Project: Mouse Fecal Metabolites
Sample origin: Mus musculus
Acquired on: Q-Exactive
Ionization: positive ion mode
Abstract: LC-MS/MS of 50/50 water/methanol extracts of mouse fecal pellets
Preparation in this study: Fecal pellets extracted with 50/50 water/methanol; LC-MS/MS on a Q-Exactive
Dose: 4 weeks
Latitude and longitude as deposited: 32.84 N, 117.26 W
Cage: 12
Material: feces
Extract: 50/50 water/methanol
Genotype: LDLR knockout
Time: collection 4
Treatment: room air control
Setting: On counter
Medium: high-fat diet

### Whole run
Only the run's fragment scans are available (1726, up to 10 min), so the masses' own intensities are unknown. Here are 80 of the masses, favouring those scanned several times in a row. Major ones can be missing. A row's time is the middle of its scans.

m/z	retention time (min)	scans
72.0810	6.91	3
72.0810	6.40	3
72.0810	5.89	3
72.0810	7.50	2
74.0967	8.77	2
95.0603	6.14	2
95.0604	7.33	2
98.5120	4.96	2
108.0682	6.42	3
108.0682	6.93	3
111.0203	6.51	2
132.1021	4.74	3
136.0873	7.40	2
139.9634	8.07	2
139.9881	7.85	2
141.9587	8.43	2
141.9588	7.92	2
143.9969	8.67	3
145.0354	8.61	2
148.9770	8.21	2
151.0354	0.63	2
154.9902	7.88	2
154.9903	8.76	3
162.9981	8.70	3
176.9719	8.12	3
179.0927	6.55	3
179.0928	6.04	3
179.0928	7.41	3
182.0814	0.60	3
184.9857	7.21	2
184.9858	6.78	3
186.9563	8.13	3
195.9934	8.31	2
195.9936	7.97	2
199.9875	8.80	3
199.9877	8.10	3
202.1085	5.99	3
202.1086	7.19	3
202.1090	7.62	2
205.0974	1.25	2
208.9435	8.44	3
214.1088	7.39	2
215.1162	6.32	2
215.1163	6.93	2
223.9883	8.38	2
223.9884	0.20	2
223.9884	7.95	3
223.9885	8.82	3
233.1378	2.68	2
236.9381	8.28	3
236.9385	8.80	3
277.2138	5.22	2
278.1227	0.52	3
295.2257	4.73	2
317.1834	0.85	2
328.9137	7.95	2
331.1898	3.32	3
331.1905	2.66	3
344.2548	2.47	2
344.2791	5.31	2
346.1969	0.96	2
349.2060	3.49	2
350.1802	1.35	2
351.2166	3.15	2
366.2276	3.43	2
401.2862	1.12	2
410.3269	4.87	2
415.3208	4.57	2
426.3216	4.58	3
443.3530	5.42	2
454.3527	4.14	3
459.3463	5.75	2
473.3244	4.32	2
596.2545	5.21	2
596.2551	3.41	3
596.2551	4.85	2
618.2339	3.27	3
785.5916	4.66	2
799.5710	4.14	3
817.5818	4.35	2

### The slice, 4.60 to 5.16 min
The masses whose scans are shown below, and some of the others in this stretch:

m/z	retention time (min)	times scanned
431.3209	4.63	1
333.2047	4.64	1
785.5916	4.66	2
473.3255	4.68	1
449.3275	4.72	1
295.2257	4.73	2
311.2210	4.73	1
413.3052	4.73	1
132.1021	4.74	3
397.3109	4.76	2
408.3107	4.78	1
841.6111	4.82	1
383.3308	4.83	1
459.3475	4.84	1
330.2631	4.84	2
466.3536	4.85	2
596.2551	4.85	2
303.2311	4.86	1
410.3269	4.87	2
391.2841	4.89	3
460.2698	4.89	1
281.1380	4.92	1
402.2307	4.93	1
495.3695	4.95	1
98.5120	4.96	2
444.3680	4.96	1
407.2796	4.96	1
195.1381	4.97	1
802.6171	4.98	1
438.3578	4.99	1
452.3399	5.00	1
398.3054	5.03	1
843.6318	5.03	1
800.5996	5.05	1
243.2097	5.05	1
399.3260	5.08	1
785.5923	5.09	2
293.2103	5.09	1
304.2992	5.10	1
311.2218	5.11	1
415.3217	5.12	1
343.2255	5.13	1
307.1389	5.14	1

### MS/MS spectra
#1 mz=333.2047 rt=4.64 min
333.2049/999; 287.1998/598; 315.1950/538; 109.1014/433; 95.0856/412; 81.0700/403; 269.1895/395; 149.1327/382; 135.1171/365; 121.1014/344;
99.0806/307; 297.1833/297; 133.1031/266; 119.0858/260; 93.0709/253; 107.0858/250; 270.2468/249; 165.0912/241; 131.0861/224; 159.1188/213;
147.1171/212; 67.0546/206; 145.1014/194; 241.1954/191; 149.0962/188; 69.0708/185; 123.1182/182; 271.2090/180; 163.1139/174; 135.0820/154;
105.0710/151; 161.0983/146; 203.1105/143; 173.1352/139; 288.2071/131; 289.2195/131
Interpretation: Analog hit: 12,15-dihydroxy-7-methyl-8-oxabicyclo[11.3.0]hexadeca-2,10-dien-9-one | CC1CCCC=CC2CC(O)CC2C(O)C=CC(=O)O1 | [M+H-H2O]+ | delta +70.0419 | +C4H6O. Ion formula C20H29O4+. The link is tentative.
Peaks:
- 333.2049: precursor
- 315.1950: C20H27O3+ loss of H2O
- 297.1833: C20H25O2+ loss of 2 H2O
- 287.1998: C19H27O2+ loss of CH2O2
- 269.1895: C19H25O+ loss of CH2O2 + H2O
- 165.0912: C10H13O2+
- 149.1327: C11H17+
- 149.0962: C10H13O+
- 147.1171: C11H15+
- 145.1014: C11H13+
- 135.1171: C10H15+
- 131.0861: C10H11+
- 119.0858: C9H11+
- 109.1014: C8H13+
- 107.0858: C8H11+
- 95.0856: C7H11+
- 93.0709: C7H9+
- 81.0700: C6H9+
- 67.0546: C5H7+

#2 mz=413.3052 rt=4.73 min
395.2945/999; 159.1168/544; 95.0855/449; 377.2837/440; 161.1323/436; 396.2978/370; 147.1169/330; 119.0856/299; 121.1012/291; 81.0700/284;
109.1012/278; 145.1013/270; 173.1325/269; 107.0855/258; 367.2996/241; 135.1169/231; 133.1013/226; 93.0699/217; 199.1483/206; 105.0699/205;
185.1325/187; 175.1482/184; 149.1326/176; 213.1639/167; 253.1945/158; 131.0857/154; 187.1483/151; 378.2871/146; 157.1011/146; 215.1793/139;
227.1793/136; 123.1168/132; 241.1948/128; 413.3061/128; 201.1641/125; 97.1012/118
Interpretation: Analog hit: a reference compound | CC(C=CC(=O)O)C1CCC2C3CCC4CC(O)CCC4(C)C3CC(O)C12C | [M+H-2H2O]+ | delta +58.0419 | +C3H6O. That gives C27H41O3+. The scaffold is a hypothesis.
Peaks:
- 413.3061: precursor
- 395.2945: C27H39O2+ loss of H2O
- 377.2837: C27H37O+ loss of 2 H2O
- 367.2996: C26H39O+ loss of CH2O2
- 253.1945: C19H25+
- 241.1948: C18H25+
- 227.1793: C17H23+
- 215.1793: C16H23+
- 213.1639: C16H21+
- 201.1641: C15H21+
- 199.1483: C15H19+
- 187.1483: C14H19+
- 185.1325: C14H17+
- 175.1482: C13H19+
- 173.1325: C13H17+
- 161.1323: C12H17+
- 159.1168: C12H15+
- 157.1011: C12H13+
- 149.1326: C11H17+
- 147.1169: C11H15+
- 145.1013: C11H13+
- 135.1169: C10H15+
- 133.1013: C10H13+
- 131.0857: C10H11+
- 119.0856: C9H11+
- 109.1012: C8H13+
- 107.0855: C8H11+
- 105.0699: C8H9+
- 95.0855: C7H11+

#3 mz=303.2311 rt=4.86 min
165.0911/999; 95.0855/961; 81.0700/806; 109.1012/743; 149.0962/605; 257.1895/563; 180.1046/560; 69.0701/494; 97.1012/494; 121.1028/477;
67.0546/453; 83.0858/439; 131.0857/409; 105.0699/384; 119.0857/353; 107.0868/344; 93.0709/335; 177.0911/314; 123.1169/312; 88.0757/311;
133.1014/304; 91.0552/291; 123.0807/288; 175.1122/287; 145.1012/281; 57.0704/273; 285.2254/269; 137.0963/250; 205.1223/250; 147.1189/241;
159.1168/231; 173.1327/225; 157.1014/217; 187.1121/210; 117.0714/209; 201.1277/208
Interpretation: Composition C20H31O2+; not identified further.
Peaks:
- 257.1895: C18H25O+ loss of C2H6O
- 205.1223: C13H17O2+ loss of C7H14
- 201.1277: C14H17O+
- 187.1121: C13H15O+
- 177.0911: C11H13O2+
- 175.1122: C12H15O+
- 173.1327: C13H17+
- 165.0911: C10H13O2+
- 159.1168: C12H15+
- 157.1014: C12H13+
- 149.0962: C10H13O+
- 145.1012: C11H13+
- 137.0963: C9H13O+
- 133.1014: C10H13+
- 131.0857: C10H11+
- 123.1169: C9H15+
- 123.0807: C8H11O+
- 119.0857: C9H11+
- 109.1012: C8H13+
- 105.0699: C8H9+
- 97.1012: C7H13+
- 95.0855: C7H11+
- 93.0709: C7H9+
- 91.0552: C7H7+
- 83.0858: C6H11+
- 81.0700: C6H9+
- 69.0701: C5H9+
- 67.0546: C5H7+
- 57.0704: C4H9+

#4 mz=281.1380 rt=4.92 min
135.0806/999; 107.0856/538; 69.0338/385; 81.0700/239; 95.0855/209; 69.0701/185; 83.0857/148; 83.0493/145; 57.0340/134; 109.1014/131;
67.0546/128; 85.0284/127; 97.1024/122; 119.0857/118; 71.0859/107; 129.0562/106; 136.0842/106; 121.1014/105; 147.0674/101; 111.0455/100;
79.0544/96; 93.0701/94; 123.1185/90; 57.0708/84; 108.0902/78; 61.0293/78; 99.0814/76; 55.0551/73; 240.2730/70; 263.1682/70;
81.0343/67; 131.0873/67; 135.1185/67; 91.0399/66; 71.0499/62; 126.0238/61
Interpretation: Composition C15H21O5+; not identified further.
Peaks:
- 135.0806: C9H11O+
- 119.0857: C9H11+
- 109.1014: C8H13+
- 107.0856: C8H11+
- 99.0814: C6H11O+
- 95.0855: C7H11+
- 93.0701: C7H9+
- 91.0399: C3H7O3+
- 85.0284: C4H5O2+
- 83.0857: C6H11+
- 83.0493: C5H7O+
- 81.0700: C6H9+
- 81.0343: C5H5O+
- 79.0544: C6H7+
- 71.0859: C5H11+
- 71.0499: C4H7O+
- 69.0701: C5H9+
- 69.0338: C4H5O+
- 67.0546: C5H7+
- 61.0293: C2H5O2+
- 57.0708: C4H9+
- 57.0340: C3H5O+
- 55.0551: C4H7+

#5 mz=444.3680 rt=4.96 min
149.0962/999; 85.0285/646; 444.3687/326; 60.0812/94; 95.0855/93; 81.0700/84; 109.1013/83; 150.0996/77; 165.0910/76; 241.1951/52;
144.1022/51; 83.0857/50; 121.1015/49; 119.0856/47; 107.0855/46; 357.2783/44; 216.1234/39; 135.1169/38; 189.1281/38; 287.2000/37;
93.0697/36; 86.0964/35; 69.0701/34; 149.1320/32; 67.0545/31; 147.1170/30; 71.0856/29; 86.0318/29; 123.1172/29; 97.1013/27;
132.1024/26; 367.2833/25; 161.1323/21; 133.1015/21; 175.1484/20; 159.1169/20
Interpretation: CAR 18:0;O, C25H49NO5, [M+H]+; acylcarnitine by its class-specific fragments.
Peaks:
- 444.3687: precursor
- 241.1951: C18H25+
- 165.0910: C10H13O2+
- 149.0962: C10H13O+
- 144.1022: C7H14NO2+
- 119.0856: C9H11+
- 109.1013: C8H13+
- 107.0855: C8H11+
- 95.0855: C7H11+
- 85.0285: C4H5O2+
- 83.0857: C6H11+
- 81.0700: C6H9+
- 60.0812: C3H10N+

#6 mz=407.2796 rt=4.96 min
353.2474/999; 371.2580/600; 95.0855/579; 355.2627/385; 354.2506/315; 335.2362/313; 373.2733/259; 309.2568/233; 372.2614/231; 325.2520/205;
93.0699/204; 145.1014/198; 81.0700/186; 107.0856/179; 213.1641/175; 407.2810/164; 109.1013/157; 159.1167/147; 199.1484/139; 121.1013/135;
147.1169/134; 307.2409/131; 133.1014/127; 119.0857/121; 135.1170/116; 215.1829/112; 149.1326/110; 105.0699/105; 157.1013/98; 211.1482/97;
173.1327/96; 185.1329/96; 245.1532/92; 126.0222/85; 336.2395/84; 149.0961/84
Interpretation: Likely formula C24H38O5 ([M+H]+, ion C24H39O5+).
Peaks:
- 407.2810: precursor
- 371.2580: C24H35O3+ loss of 2 H2O
- 353.2474: C24H33O2+ loss of 3 H2O
- 335.2362: C24H31O+
- 325.2520: C23H33O+
- 309.2568: C23H33+
- 307.2409: C23H31+
- 245.1532: C16H21O2+
- 213.1641: C16H21+
- 211.1482: C16H19+
- 199.1484: C15H19+
- 185.1329: C14H17+
- 173.1327: C13H17+
- 159.1167: C12H15+
- 157.1013: C12H13+
- 149.1326: C11H17+
- 149.0961: C10H13O+
- 147.1169: C11H15+
- 145.1014: C11H13+
- 135.1170: C10H15+
- 133.1014: C10H13+
- 119.0857: C9H11+
- 109.1013: C8H13+
- 107.0856: C8H11+
- 105.0699: C8H9+
- 95.0855: C7H11+
- 93.0699: C7H9+
- 81.0700: C6H9+

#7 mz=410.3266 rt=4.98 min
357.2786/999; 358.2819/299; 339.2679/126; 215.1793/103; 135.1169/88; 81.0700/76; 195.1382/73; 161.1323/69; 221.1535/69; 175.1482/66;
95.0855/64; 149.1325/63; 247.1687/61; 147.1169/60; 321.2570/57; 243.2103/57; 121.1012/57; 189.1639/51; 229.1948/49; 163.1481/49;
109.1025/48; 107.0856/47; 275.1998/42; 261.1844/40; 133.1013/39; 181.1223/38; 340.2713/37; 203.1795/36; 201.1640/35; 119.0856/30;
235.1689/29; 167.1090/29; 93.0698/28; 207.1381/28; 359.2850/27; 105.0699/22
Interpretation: Putatively Deoxycholic acid (C24H40O4, [M+NH4]+): CC(CCC(=O)O)C1CCC2C3CCC4CC(O)CCC4(C)C3CC(O)C12C Alternative with the same formula: ChenoDeoxyCholic acid (CC(CCC(=O)O)C1CCC2C3C(O)CC4CC(O)CCC4(C)C3CCC12C).
Peaks:
- 357.2786: C24H37O2+ loss of 2 H2O + NH3
- 339.2679: C24H35O+
- 321.2570: C24H33+
- 221.1535: C14H21O2+
- 215.1793: C16H23+
- 201.1640: C15H21+
- 195.1382: C12H19O2+
- 189.1639: C14H21+
- 181.1223: C11H17O2+
- 175.1482: C13H19+
- 163.1481: C12H19+
- 161.1323: C12H17+
- 149.1325: C11H17+
- 147.1169: C11H15+
- 135.1169: C10H15+
- 133.1013: C10H13+
- 119.0856: C9H11+
- 107.0856: C8H11+
- 105.0699: C8H9+
- 95.0855: C7H11+
- 93.0698: C7H9+
- 81.0700: C6H9+

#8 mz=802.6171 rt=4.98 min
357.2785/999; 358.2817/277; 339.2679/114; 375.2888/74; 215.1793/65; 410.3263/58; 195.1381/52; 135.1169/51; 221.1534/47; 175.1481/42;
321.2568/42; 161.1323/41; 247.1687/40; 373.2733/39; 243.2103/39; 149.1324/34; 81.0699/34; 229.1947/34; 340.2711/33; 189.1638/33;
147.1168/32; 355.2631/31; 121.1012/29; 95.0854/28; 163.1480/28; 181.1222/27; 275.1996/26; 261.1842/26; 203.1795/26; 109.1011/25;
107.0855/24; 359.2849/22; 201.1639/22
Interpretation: Composition C48H84NO8+; not identified further. This ion alone may not settle the call.
Peaks:
- 410.3263: C24H44NO4+
- 375.2888: C24H39O3+
- 357.2785: C24H37O2+
- 339.2679: C24H35O+
- 321.2568: C24H33+
- 221.1534: C14H21O2+
- 215.1793: C16H23+
- 195.1381: C12H19O2+
- 175.1481: C13H19+
- 161.1323: C12H17+
- 135.1169: C10H15+

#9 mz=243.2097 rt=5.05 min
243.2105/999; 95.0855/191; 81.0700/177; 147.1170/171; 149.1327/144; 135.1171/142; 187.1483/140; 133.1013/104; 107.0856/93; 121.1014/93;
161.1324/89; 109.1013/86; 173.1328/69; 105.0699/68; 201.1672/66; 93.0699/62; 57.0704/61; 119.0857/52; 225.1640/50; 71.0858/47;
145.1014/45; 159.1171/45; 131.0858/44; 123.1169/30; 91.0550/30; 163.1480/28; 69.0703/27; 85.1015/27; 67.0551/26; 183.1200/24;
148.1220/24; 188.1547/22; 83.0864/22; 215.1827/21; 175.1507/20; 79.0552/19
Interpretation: Composition C18H27+; not identified further.
Peaks:
- 243.2105: precursor
- 187.1483: C14H19+ loss of C4H8
- 173.1328: C13H17+ loss of C5H10
- 163.1480: C12H19+ loss of C6H8
- 161.1324: C12H17+ loss of C6H10
- 159.1171: C12H15+ loss of C6H12
- 149.1327: C11H17+ loss of C7H10
- 147.1170: C11H15+ loss of C7H12
- 145.1014: C11H13+ loss of C7H14
- 135.1171: C10H15+
- 133.1013: C10H13+
- 131.0858: C10H11+
- 123.1169: C9H15+
- 119.0857: C9H11+
- 109.1013: C8H13+
- 107.0856: C8H11+
- 105.0699: C8H9+
- 95.0855: C7H11+
- 93.0699: C7H9+
- 91.0550: C7H7+
- 85.1015: C6H13+
- 83.0864: C6H11+
- 81.0700: C6H9+
- 79.0552: C6H7+
- 71.0858: C5H11+
- 69.0703: C5H9+
- 67.0551: C5H7+
- 57.0704: C4H9+

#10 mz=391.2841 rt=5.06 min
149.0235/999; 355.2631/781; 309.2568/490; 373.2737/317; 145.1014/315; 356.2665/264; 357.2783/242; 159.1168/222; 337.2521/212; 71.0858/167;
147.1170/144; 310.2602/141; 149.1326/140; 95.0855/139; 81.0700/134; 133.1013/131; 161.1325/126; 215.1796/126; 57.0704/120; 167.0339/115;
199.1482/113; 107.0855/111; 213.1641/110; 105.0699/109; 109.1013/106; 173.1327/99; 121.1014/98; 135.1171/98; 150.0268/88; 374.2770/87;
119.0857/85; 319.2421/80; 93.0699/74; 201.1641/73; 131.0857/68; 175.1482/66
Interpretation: Composition C24H39O4+; not identified further.
Peaks:
- 373.2737: C24H37O3+ loss of H2O
- 355.2631: C24H35O2+ loss of 2 H2O
- 337.2521: C24H33O+ loss of 3 H2O
- 319.2421: C24H31+
- 309.2568: C23H33+
- 215.1796: C16H23+
- 213.1641: C16H21+
- 201.1641: C15H21+
- 199.1482: C15H19+
- 175.1482: C13H19+
- 173.1327: C13H17+
- 167.0339: C8H7O4+
- 161.1325: C12H17+
- 159.1168: C12H15+
- 149.1326: C11H17+
- 149.0235: C8H5O3+
- 147.1170: C11H15+
- 145.1014: C11H13+
- 135.1171: C10H15+
- 133.1013: C10H13+
- 131.0857: C10H11+
- 119.0857: C9H11+
- 109.1013: C8H13+
- 107.0855: C8H11+
- 105.0699: C8H9+
- 95.0855: C7H11+
- 93.0699: C7H9+
- 81.0700: C6H9+
- 71.0858: C5H11+
- 57.0704: C4H9+

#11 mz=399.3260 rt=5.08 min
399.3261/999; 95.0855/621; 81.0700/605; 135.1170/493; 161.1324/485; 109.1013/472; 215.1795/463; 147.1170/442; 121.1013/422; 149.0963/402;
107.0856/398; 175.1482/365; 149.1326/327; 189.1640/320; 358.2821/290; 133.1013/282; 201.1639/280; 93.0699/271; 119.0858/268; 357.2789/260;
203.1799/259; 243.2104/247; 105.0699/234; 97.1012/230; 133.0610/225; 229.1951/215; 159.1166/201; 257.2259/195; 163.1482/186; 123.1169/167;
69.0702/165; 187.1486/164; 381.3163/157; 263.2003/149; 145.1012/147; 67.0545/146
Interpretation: Likely formula C27H46O4 ([M+H-2H2O]+, ion C27H43O2+).
Peaks:
- 399.3261: precursor
- 381.3163: C27H41O+ loss of H2O
- 357.2789: C24H37O2+ loss of C3H6
- 263.2003: C17H27O2+
- 257.2259: C19H29+
- 243.2104: C18H27+
- 229.1951: C17H25+
- 215.1795: C16H23+
- 203.1799: C15H23+
- 201.1639: C15H21+
- 189.1640: C14H21+
- 187.1486: C14H19+
- 175.1482: C13H19+
- 163.1482: C12H19+
- 161.1324: C12H17+
- 159.1166: C12H15+
- 149.1326: C11H17+
- 149.0963: C10H13O+
- 147.1170: C11H15+
- 145.1012: C11H13+
- 135.1170: C10H15+
- 133.1013: C10H13+
- 123.1169: C9H15+
- 119.0858: C9H11+
- 109.1013: C8H13+
- 107.0856: C8H11+
- 105.0699: C8H9+
- 97.1012: C7H13+
- 95.0855: C7H11+
- 93.0699: C7H9+
- 81.0700: C6H9+
- 69.0702: C5H9+
- 67.0545: C5H7+
Candidates, with the chance of each:
- 3beta,7beta-Dihydroxy-5beta-cholestan-26-oic acid, CC(CCCC(C)C1CCC2C3C(O)CC4CC(O)CCC4(C)C3CCC12C)C(=O)O as [M+H-2H2O]+ (0.21)
- 3-hydroxy-5-cholestenoic acid, CC(CCCC(C)C1CCC2C3CC=C4CC(O)CCC4(C)C3CCC12C)C(=O)O as [M+H-H2O]+ (0.20)
- not listed (0.59)

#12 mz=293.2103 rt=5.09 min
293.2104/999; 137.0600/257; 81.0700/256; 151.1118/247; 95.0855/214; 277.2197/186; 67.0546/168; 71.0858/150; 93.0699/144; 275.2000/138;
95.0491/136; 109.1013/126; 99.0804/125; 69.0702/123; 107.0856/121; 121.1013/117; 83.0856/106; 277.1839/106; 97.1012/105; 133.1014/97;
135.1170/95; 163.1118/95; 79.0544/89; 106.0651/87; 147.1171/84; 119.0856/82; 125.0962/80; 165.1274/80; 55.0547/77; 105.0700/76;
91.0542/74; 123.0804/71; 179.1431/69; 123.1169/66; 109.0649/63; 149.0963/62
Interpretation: Composition C18H29O3+; not identified further.
Peaks:
- 293.2104: precursor
- 275.2000: C18H27O2+ loss of H2O
- 179.1431: C12H19O+
- 165.1274: C11H17O+
- 163.1118: C11H15O+
- 151.1118: C10H15O+
- 149.0963: C10H13O+
- 147.1171: C11H15+
- 137.0600: C8H9O2+
- 135.1170: C10H15+
- 133.1014: C10H13+
- 125.0962: C8H13O+
- 123.1169: C9H15+
- 123.0804: C8H11O+
- 119.0856: C9H11+
- 109.1013: C8H13+
- 109.0649: C7H9O+
- 107.0856: C8H11+
- 105.0700: C8H9+
- 99.0804: C6H11O+
- 97.1012: C7H13+
- 95.0855: C7H11+
- 95.0491: C6H7O+
- 93.0699: C7H9+
- 91.0542: C7H7+
- 83.0856: C6H11+
- 81.0700: C6H9+
- 79.0544: C6H7+
- 71.0858: C5H11+
- 69.0702: C5H9+
- 67.0546: C5H7+
- 55.0547: C4H7+

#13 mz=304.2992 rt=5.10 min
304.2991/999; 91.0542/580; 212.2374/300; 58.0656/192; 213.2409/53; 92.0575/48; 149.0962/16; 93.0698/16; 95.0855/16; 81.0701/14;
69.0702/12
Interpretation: [M]+ of C21H38N: Benzododecinium, CCCCCCCCCCCC[N+](C)(C)Cc1ccccc1, or an isomer much like it.
Peaks:
- 304.2991: precursor
- 212.2374: C14H30N+ loss of C7H8
- 91.0542: C7H7+
- 58.0656: C3H8N+

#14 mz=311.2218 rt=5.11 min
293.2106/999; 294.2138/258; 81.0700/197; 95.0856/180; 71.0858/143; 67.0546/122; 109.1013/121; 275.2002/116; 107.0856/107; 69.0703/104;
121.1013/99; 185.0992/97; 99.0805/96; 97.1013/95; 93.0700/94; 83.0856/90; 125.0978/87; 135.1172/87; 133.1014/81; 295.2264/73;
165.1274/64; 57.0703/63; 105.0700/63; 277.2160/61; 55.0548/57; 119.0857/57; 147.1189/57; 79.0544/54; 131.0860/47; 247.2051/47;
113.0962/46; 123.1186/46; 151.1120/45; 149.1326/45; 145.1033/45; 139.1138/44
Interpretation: Composition C18H31O4+; not identified further.
Peaks:
- 293.2106: C18H29O3+ loss of H2O
- 275.2002: C18H27O2+ loss of 2 H2O
- 247.2051: C17H27O+ loss of CH2O2 + H2O
- 165.1274: C11H17O+
- 151.1120: C10H15O+
- 149.1326: C11H17+
- 135.1172: C10H15+
- 133.1014: C10H13+
- 131.0860: C10H11+
- 119.0857: C9H11+
- 113.0962: C7H13O+
- 109.1013: C8H13+
- 107.0856: C8H11+
- 105.0700: C8H9+
- 99.0805: C6H11O+
- 97.1013: C7H13+
- 95.0856: C7H11+
- 93.0700: C7H9+
- 83.0856: C6H11+
- 81.0700: C6H9+
- 79.0544: C6H7+
- 71.0858: C5H11+
- 69.0703: C5H9+
- 67.0546: C5H7+
- 57.0703: C4H9+
- 55.0548: C4H7+

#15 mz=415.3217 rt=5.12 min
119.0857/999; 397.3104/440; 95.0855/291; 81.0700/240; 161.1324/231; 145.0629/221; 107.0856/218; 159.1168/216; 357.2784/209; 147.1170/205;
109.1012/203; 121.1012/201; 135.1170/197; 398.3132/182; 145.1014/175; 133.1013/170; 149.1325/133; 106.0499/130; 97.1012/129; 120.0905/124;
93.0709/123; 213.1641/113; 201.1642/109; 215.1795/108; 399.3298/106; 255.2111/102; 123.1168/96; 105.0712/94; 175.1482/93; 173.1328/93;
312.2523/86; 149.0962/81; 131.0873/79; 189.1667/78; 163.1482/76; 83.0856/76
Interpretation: Composition C27H43O3+; not identified further.
Peaks:
- 397.3104: C27H41O2+ loss of H2O
- 357.2784: C24H37O2+ loss of C3H6O
- 255.2111: C19H27+
- 215.1795: C16H23+
- 213.1641: C16H21+
- 201.1642: C15H21+
- 175.1482: C13H19+
- 173.1328: C13H17+
- 163.1482: C12H19+
- 161.1324: C12H17+
- 159.1168: C12H15+
- 149.1325: C11H17+
- 149.0962: C10H13O+
- 147.1170: C11H15+
- 145.1014: C11H13+
- 135.1170: C10H15+
- 133.1013: C10H13+
- 123.1168: C9H15+
- 119.0857: C9H11+
- 109.1012: C8H13+
- 107.0856: C8H11+
- 97.1012: C7H13+
- 95.0855: C7H11+
- 93.0709: C7H9+
- 83.0856: C6H11+
- 81.0700: C6H9+

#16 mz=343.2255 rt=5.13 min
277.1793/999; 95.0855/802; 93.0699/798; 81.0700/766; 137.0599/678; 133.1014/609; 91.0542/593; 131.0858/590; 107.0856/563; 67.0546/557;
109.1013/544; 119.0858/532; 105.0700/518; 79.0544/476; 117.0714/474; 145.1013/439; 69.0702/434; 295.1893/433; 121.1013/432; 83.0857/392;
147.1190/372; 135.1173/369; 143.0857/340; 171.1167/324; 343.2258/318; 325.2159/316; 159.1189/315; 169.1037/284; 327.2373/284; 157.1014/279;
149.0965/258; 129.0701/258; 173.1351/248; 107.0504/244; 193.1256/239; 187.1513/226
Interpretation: Composition C22H31O3+; not identified further.
Peaks:
- 343.2258: precursor
- 325.2159: C22H29O2+ loss of H2O
- 277.1793: C17H25O3+ loss of C5H6
- 171.1167: C13H15+
- 157.1014: C12H13+
- 149.0965: C10H13O+
- 145.1013: C11H13+
- 143.0857: C11H11+
- 137.0599: C8H9O2+
- 135.1173: C10H15+
- 133.1014: C10H13+
- 131.0858: C10H11+
- 129.0701: C10H9+
- 119.0858: C9H11+
- 109.1013: C8H13+
- 107.0856: C8H11+
- 105.0700: C8H9+
- 95.0855: C7H11+
- 93.0699: C7H9+
- 91.0542: C7H7+
- 83.0857: C6H11+
- 81.0700: C6H9+
- 79.0544: C6H7+
- 69.0702: C5H9+
- 67.0546: C5H7+

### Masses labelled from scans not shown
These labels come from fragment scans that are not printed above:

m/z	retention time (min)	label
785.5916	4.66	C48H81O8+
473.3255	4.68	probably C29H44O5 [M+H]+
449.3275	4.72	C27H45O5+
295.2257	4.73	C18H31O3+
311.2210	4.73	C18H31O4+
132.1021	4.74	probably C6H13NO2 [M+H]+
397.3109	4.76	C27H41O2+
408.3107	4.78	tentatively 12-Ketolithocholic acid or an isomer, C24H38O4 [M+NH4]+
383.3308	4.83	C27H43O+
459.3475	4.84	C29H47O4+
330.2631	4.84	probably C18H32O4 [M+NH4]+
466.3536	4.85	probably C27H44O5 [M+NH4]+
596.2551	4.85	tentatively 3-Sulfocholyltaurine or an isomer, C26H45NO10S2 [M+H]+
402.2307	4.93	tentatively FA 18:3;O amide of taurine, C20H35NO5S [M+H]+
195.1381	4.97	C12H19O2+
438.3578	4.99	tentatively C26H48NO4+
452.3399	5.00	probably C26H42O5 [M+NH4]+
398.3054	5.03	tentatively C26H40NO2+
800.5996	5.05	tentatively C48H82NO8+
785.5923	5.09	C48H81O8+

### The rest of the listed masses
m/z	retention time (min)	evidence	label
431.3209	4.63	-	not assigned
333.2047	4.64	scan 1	C20H29O4+
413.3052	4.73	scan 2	C27H41O3+
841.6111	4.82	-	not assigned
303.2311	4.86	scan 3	C20H31O2+
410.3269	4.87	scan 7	putatively Deoxycholic acid or an isomer, C24H40O4 [M+NH4]+
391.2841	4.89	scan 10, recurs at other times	C24H39O4+ (perhaps background, or a peak's tail)
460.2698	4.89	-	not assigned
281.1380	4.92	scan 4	C15H21O5+
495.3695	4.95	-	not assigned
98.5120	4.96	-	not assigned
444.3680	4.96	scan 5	CAR 18:0;O, C25H49NO5 [M+H]+
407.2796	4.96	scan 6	probably C24H38O5 [M+H]+
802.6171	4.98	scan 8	probably C48H84NO8+
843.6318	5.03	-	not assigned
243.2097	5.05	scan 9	C18H27+
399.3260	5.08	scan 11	probably C27H46O4 [M+H-2H2O]+
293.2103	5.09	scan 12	C18H29O3+
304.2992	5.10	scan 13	Benzododecinium or an isomer, C21H38N [M]+, usually a lab contaminant
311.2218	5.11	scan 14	C18H31O4+
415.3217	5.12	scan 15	C27H43O3+
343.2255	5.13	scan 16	C22H31O3+
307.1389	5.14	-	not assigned